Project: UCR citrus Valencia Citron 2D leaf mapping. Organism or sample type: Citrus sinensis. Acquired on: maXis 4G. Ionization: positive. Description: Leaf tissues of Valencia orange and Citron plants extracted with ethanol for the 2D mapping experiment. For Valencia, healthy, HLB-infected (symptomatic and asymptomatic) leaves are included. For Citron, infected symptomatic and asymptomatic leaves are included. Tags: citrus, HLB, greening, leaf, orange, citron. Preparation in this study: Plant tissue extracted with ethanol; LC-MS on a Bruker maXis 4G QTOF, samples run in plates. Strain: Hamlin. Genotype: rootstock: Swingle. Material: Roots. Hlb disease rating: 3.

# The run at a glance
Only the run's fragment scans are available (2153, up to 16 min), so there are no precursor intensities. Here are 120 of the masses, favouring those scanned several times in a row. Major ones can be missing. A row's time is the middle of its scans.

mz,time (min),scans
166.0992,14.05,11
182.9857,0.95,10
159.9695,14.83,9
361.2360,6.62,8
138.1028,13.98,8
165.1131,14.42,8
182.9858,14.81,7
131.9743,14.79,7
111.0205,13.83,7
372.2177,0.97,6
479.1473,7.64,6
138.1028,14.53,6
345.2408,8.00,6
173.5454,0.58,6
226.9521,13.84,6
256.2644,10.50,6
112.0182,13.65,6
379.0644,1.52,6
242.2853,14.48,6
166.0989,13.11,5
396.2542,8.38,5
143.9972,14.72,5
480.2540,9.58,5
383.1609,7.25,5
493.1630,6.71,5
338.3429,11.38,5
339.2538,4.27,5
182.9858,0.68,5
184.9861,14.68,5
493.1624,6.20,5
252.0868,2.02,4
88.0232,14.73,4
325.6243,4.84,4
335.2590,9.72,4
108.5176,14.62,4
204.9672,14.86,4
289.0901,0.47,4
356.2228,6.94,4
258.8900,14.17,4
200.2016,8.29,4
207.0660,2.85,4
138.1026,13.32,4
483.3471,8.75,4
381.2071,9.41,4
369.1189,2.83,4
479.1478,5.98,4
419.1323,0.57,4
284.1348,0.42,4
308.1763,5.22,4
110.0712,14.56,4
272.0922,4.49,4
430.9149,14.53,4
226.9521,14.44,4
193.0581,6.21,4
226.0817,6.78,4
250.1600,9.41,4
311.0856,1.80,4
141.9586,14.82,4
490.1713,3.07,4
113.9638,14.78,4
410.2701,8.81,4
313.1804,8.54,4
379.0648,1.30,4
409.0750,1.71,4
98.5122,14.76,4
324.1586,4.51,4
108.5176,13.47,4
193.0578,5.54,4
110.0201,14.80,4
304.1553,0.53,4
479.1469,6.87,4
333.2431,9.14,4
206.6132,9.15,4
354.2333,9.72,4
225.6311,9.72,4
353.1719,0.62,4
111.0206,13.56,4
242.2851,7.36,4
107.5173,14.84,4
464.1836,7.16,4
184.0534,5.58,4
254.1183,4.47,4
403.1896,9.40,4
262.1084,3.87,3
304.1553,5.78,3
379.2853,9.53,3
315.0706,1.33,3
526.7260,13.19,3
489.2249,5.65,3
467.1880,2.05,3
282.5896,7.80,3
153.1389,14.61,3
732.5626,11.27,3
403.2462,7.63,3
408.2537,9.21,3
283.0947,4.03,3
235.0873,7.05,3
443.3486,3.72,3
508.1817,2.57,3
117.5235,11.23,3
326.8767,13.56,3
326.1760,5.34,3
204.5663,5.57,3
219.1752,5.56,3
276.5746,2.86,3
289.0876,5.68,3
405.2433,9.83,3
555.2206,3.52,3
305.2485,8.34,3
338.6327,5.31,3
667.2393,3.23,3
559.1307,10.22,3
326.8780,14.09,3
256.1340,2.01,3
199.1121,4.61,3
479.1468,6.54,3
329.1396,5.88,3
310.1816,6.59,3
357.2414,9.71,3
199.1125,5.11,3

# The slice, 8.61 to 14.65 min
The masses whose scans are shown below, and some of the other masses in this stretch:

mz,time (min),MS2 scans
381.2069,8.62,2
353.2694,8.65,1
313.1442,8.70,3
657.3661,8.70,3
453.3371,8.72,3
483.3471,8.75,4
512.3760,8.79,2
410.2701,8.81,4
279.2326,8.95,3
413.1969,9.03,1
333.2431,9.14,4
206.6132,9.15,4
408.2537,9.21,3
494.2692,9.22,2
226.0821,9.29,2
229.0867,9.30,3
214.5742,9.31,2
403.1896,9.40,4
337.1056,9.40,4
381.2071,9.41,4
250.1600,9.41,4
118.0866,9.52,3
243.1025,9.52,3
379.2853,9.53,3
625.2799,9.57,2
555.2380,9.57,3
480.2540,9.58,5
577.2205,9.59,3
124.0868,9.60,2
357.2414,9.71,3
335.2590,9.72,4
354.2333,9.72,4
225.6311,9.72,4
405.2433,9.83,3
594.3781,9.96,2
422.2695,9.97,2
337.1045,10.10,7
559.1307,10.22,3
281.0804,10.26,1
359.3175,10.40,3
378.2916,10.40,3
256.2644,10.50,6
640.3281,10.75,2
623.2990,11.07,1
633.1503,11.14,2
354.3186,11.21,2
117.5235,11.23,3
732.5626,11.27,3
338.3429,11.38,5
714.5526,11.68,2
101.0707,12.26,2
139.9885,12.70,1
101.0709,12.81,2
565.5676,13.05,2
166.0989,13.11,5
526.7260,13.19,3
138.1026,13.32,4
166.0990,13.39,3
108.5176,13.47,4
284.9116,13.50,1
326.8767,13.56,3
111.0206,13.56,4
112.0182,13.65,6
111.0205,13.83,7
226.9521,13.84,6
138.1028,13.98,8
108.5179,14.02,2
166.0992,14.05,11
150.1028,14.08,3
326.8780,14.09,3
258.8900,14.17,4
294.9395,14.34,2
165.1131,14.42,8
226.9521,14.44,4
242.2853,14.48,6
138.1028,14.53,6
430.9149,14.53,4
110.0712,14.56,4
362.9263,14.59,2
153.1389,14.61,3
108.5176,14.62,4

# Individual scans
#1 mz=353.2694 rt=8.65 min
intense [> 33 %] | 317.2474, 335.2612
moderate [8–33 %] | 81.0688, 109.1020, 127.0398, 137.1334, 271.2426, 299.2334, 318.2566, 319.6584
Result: Composition C21H37O4+; not identified further. (p = 0.96).
Candidates for C21H36O4 [M+H]+, with the chance of each: 0.14 CCCCCC(C)(O)C=CC1CCC(=O)C1CCCCCCC(=O)O; 0.04 CCCCCC(C)(O)CCC1=CCC(=O)C1CCCCCCC(=O)O; 0.82 not listed
Peaks: 109.1020 C8H13+; 127.0398 C6H7O3+; 137.1334 C10H17+; 271.2426 C20H31+; 317.2474 C21H33O2+ (loss of 2 H2O); 318.2566 C21H34O2+•

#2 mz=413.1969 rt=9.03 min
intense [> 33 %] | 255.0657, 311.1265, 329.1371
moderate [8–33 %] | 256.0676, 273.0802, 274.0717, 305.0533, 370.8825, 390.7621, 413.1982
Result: Tentative composition C24H29O6+.

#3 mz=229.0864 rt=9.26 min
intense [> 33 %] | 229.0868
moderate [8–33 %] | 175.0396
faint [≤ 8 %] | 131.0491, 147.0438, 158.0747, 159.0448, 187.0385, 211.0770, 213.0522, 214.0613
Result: Ion C14H13O3+, likely [M+H]+ of C14H12O3; structure open. (p = 0.94).
Candidates for C14H12O3 [M+H]+, with the chance of each: 0.19 Seselin, CC1(C)C=Cc2c(ccc3ccc(=O)oc23)O1; 0.11 Xanthyletin, CC1(C)C=Cc2cc3ccc(=O)oc3cc2O1; 0.70 not listed
Peaks: 131.0491 C9H7O+ (loss of C5H6O2); 147.0438 C9H7O2+ (loss of C5H6O); 159.0448 C10H7O2+ (loss of C4H6O); 175.0396 C10H7O3+ (loss of C4H6); 187.0385 C11H7O3+ (loss of C3H6); 229.0868 precursor

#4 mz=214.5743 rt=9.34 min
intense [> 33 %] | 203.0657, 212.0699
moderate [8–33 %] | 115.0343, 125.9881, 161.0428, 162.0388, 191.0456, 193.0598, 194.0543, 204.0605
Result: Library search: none. No confident formula.

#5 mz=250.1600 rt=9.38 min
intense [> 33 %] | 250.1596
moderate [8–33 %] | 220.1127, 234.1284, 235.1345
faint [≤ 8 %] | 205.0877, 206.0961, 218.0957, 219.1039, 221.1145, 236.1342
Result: Ion C18H20N+, likely [M+H]+ of C18H19N; structure open. This scan alone may not settle the call. (p = 0.75).
Peaks: 206.0961 C15H12N+ (loss of C3H8); 220.1127 C16H14N+ (loss of C2H6); 234.1284 C17H16N+ (loss of CH4); 250.1596 precursor

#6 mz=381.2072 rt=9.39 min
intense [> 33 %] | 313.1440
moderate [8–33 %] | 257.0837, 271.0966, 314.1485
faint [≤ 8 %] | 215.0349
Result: Ion C24H29O4+, likely [M+H]+ of C24H28O4; structure open. This scan alone may not settle the call. (p = 0.75).
Candidates for C24H28O4 [M+H]+, with the chance of each: 0.13 Ponfolin, C=CC(C)(C)Oc1c2c(c(C(C)(C)C=C)c3oc(=O)ccc13)OC(C)(C)C=C2; 0.87 not listed
Peaks: 215.0349 C12H7O4+; 271.0966 C16H15O4+; 313.1440 C19H21O4+ (loss of C5H8)

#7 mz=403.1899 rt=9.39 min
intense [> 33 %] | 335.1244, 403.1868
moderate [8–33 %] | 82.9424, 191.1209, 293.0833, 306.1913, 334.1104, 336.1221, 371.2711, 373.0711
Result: Elutes with scan 6, and together they fit one molecule, C24H28O4, as [M+H]+ there and [M+Na]+ here. So this ion is probably C24H28NaO4+.

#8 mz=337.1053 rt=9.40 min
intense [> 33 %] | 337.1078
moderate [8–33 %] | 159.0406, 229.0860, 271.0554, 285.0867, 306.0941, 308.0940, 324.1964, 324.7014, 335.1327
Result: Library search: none. No confident formula.

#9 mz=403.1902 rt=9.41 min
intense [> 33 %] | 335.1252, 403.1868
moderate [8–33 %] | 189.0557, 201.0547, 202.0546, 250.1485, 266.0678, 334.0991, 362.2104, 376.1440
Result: Appears at about the same time as scan 6, and the two masses fit one molecule, C24H28O4, as [M+H]+ there and [M+Na]+ here. That would make the ion C24H28NaO4+.

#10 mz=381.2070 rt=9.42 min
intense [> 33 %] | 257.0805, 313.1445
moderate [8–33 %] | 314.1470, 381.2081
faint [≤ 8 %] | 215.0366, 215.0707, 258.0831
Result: Ion C24H29O4+, likely [M+H]+ of C24H28O4; structure open. This scan alone may not settle the call. (p = 0.75).
Candidates for C24H28O4 [M+H]+, with the chance of each: 0.13 Ponfolin, C=CC(C)(C)Oc1c2c(c(C(C)(C)C=C)c3oc(=O)ccc13)OC(C)(C)C=C2; 0.87 not listed
Peaks: 215.0707 C13H11O3+; 257.0805 C15H13O4+; 313.1445 C19H21O4+ (loss of C5H8); 381.2081 precursor

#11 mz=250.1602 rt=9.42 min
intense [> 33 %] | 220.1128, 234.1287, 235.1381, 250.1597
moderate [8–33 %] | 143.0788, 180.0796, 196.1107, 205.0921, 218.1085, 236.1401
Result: Composition C18H20N+; not identified further. This scan alone may not settle the call.

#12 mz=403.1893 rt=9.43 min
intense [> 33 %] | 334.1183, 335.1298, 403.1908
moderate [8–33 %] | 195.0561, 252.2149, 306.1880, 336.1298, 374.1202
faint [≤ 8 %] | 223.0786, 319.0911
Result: Appears at about the same time as scan 6, and together they fit one molecule, C24H28O4, as [M+H]+ there and [M+Na]+ here. The ion is then C24H28NaO4+.

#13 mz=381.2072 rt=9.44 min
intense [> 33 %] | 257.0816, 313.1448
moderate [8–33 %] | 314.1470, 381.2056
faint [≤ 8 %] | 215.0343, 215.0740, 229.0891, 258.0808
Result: Ion C24H29O4+, likely [M+H]+ of C24H28O4; structure open. This scan alone may not settle the call. (p = 0.75).
Candidates for C24H28O4 [M+H]+, with the chance of each: 0.13 Ponfolin, C=CC(C)(C)Oc1c2c(c(C(C)(C)C=C)c3oc(=O)ccc13)OC(C)(C)C=C2; 0.87 not listed
Peaks: 215.0343 C12H7O4+; 257.0816 C15H13O4+; 313.1448 C19H21O4+ (loss of C5H8); 381.2056 precursor

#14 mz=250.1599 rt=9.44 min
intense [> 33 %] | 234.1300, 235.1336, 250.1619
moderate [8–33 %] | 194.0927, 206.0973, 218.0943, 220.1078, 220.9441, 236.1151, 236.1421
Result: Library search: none. No confident formula.

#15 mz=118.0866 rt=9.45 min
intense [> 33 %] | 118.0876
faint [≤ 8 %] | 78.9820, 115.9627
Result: Tentative composition C5H12NO2+.

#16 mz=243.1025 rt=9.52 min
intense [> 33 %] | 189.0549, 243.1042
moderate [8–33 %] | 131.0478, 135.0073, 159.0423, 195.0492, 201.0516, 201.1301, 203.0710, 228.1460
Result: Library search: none. No confident formula.

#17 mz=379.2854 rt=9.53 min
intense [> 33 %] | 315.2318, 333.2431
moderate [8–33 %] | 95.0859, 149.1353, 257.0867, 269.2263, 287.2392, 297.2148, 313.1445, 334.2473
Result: Ion C23H39O4+, likely [M+H]+ of C23H38O4; structure open. (p = 0.79).
Peaks: 95.0859 C7H11+; 269.2263 C20H29+; 315.2318 C21H31O2+; 333.2431 C21H33O3+ (loss of C2H6O)

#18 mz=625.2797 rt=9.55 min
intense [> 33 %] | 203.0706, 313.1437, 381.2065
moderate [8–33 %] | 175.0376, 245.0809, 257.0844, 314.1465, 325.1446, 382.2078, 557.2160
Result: Composition C38H41O8+; not identified further. (p = 1.00). Likely class: Coumarins and derivatives.
Peaks: 203.0706 C12H11O3+; 245.0809 C14H13O4+; 313.1437 C19H21O4+; 325.1446 C20H21O4+; 381.2065 C24H29O4+

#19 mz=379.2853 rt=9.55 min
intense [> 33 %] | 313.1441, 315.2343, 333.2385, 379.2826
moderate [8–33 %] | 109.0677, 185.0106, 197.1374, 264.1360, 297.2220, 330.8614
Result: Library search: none. No confident formula.

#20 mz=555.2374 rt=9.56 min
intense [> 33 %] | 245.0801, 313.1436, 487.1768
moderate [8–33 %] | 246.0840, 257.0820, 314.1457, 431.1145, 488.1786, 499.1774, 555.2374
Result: Ion C34H35O7+, likely [M+H]+ of C34H34O7; structure open. (p = 0.92).
Peaks: 257.0820 C15H13O4+; 313.1436 C19H21O4+; 431.1145 C25H19O7+; 487.1768 C29H27O7+ (loss of C5H8); 499.1774 C30H27O7+ (loss of C4H8); 555.2374 precursor

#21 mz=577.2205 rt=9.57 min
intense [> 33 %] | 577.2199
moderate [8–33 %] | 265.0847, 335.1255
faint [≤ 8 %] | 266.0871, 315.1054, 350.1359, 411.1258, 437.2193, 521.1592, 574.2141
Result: Comes out with scan 20, and the two masses fit one molecule, C34H34O7, as [M+H]+ there and [M+Na]+ here. The ion is then C34H34NaO7+.
Candidates for C34H34O7 [M+Na]+, with the chance of each: 0.11 C=CC(C)(C)c1c2c3c(c4ccc(=O)oc14)OC(C)(C=Cc1c(OC)ccc4ccc(=O)oc14)CC3CC(C)(C)O2; 0.06 C=CC(C)(C)c1c2c3c(c4ccc(=O)oc14)OC(C)(C=Cc1cc4ccc(=O)oc4cc1OC)CC3CC(C)(C)O2 (in silico); 0.83 not listed
Peaks: 265.0847 C15H14NaO3+; 335.1255 C19H20NaO4+; 521.1592 C30H26NaO7+ (loss of C4H8); 577.2199 precursor

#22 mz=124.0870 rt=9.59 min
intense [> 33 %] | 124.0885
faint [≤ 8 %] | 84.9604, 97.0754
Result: Ion C6H10N3+, likely [M+H]+ of C6H9N3; structure open. This scan alone may not settle the call. (p = 0.89).
Candidates for C6H9N3 [M+H]+, with the chance of each: 0.37 2-amino-4,6-dimethylpyrimidine, Cc1cc(C)nc(N)n1; 0.07 2,5-dimethylpyrimidin-4-amine, Cc1ncc(C)c(N)n1; 0.04 3,3'-Iminobispropanenitrile, N#CCCNCCC#N; 0.52 not listed
Peaks: 97.0754 C5H9N2+ (loss of HCN); 124.0885 precursor

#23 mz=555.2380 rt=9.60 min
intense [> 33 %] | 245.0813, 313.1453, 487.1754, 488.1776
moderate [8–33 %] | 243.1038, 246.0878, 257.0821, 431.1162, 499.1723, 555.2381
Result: Tentative composition C34H35O7+. Another ion of the same compound would help confirm this. (p = 0.57).
Peaks: 245.0813 C14H13O4+; 257.0821 C15H13O4+; 487.1754 C29H27O7+ (loss of C5H8); 555.2381 precursor

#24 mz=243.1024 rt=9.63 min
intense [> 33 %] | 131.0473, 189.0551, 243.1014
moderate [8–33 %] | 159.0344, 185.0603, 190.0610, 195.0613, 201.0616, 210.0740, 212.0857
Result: Tentative composition C15H15O3+.

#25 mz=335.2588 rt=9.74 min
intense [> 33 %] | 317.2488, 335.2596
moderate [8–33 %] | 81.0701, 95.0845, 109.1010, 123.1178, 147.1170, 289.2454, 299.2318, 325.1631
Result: Composition C21H35O3+; not identified further. (p = 1.00).
Candidates for C21H34O3 [M+H]+, with the chance of each: 0.20 CC(=O)C1(O)CCC2C3CCC4CC(O)CCC4(C)C3CCC21C; 0.06 CC(=O)C1CCC2C3CCC4CCCC(O)(O)C4(C)C3CCC12C; 0.04 CCC1CCC2C3CCC4CCC(O)(O)C(=O)C4(C)C3CCC12C; 0.70 not listed
Peaks: 81.0701 C6H9+; 109.1010 C8H13+; 123.1178 C9H15+; 147.1170 C11H15+; 317.2488 C21H33O2+ (loss of H2O); 335.2596 precursor

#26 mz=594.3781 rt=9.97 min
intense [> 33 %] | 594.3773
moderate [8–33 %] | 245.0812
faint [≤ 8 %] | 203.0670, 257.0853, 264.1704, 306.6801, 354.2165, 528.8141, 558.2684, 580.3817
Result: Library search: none. No confident formula.

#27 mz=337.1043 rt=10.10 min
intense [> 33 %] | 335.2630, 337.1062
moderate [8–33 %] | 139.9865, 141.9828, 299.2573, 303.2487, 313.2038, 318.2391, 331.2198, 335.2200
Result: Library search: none. No confident formula.

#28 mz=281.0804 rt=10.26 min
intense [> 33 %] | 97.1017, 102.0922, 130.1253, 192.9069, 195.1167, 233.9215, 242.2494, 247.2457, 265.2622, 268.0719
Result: Tentative composition C15H14NaO4+. Another ion of the same compound would help confirm this. Much of the strong signal is not assigned to this ion.

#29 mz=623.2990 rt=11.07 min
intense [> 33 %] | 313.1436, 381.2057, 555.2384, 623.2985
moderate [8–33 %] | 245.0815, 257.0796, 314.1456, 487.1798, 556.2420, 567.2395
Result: Ion C39H43O7+, likely [M+H]+ of C39H42O7; structure open. (p = 0.90).
Peaks: 245.0815 C14H13O4+; 313.1436 C19H21O4+; 381.2057 C24H29O4+; 555.2384 C34H35O7+ (loss of C5H8); 567.2395 C35H35O7+ (loss of C4H8); 623.2985 precursor

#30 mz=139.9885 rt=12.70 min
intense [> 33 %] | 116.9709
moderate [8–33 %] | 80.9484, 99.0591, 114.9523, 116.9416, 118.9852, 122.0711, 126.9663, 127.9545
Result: Reads as inorganic or metal-containing ion. (p = 0.65)

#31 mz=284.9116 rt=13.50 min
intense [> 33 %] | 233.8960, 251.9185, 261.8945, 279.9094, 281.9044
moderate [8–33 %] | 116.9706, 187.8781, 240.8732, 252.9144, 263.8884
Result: Reads as inorganic or metal-containing ion. (p = 0.65)

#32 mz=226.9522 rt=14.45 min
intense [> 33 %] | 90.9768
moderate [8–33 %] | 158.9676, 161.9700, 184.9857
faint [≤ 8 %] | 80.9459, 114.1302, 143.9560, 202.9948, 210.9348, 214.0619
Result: Reads as salt cluster ion. (p = 0.80)

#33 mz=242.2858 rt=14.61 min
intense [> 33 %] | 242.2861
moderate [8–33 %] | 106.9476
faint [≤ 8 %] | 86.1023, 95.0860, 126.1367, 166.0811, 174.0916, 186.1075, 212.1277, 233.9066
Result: Tentative composition C16H36N+. This scan alone may not settle the call.

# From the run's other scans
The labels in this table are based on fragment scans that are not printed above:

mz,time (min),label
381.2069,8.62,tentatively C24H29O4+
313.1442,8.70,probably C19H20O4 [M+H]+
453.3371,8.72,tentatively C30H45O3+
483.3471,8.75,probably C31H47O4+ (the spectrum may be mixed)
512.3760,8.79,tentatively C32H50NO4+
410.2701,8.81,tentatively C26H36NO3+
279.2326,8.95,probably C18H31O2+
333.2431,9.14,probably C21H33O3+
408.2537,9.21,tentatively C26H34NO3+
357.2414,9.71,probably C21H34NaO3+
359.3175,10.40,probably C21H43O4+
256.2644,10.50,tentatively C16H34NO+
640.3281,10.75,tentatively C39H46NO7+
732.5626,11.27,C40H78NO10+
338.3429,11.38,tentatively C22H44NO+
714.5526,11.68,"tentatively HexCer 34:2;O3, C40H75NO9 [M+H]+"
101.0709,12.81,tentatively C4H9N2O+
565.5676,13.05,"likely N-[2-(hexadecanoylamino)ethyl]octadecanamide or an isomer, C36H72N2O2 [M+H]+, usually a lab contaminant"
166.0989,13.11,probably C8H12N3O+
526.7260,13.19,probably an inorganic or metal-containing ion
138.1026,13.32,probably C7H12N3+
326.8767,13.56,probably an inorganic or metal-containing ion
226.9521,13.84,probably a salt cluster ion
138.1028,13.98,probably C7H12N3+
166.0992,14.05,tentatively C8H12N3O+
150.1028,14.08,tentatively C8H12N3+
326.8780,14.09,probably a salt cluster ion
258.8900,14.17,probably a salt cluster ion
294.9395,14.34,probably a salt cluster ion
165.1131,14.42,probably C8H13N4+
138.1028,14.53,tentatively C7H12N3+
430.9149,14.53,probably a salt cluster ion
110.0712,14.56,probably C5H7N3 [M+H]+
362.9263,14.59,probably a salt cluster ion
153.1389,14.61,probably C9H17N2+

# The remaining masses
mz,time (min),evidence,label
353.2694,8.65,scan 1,C21H37O4+
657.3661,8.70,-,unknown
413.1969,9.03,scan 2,tentatively C24H29O6+
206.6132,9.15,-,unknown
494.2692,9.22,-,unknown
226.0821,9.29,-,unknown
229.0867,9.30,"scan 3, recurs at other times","probably C14H12O3 [M+H]+ (perhaps background, or a peak's tail)"
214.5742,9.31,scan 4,unknown
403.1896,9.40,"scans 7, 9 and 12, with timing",probably [M+Na]+ of the molecule that gives 381.2071 (C24H28O4)
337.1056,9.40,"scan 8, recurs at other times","unknown (perhaps background, or a peak's tail)"
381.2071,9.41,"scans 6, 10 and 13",probably C24H28O4 [M+H]+
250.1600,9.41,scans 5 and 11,probably C18H19N [M+H]+
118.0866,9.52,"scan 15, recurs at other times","tentatively C5H12NO2+ (perhaps background, or a peak's tail)"
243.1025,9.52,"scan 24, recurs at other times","tentatively C15H15O3+ (perhaps background, or a peak's tail)"
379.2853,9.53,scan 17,probably C23H38O4 [M+H]+
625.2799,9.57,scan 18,C38H41O8+
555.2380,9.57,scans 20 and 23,probably C34H34O7 [M+H]+
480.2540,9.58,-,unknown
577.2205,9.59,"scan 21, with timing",probably [M+Na]+ of the molecule that gives 555.2380 (C34H34O7)
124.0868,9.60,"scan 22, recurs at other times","probably C6H9N3 [M+H]+ (perhaps background, or a peak's tail)"
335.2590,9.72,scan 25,C21H35O3+
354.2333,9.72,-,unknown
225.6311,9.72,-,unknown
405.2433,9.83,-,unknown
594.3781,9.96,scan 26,unknown
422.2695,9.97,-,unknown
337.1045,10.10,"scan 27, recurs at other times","unknown (perhaps background, or a peak's tail)"
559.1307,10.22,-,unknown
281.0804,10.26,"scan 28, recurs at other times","tentatively C15H14NaO4+ (the spectrum may be mixed) (perhaps background, or a peak's tail)"
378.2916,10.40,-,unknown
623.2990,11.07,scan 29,probably C39H42O7 [M+H]+
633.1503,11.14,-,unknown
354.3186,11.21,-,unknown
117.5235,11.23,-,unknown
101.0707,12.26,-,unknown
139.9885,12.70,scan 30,probably an inorganic or metal-containing ion
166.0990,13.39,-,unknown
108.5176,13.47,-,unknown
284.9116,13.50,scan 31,probably an inorganic or metal-containing ion
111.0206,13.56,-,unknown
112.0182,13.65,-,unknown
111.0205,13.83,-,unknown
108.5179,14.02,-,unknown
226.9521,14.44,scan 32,probably a salt cluster ion
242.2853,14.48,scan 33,tentatively C16H36N+
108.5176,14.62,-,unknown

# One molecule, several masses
- At 9.41 min, 2 masses probably come from one molecule, C24H28O4: 381.2071 [M+H]+ and 403.1896 [M+Na]+.
- At 9.57 min, 2 masses probably come from one molecule, C34H34O7: 555.2380 [M+H]+ and 577.2205 [M+Na]+.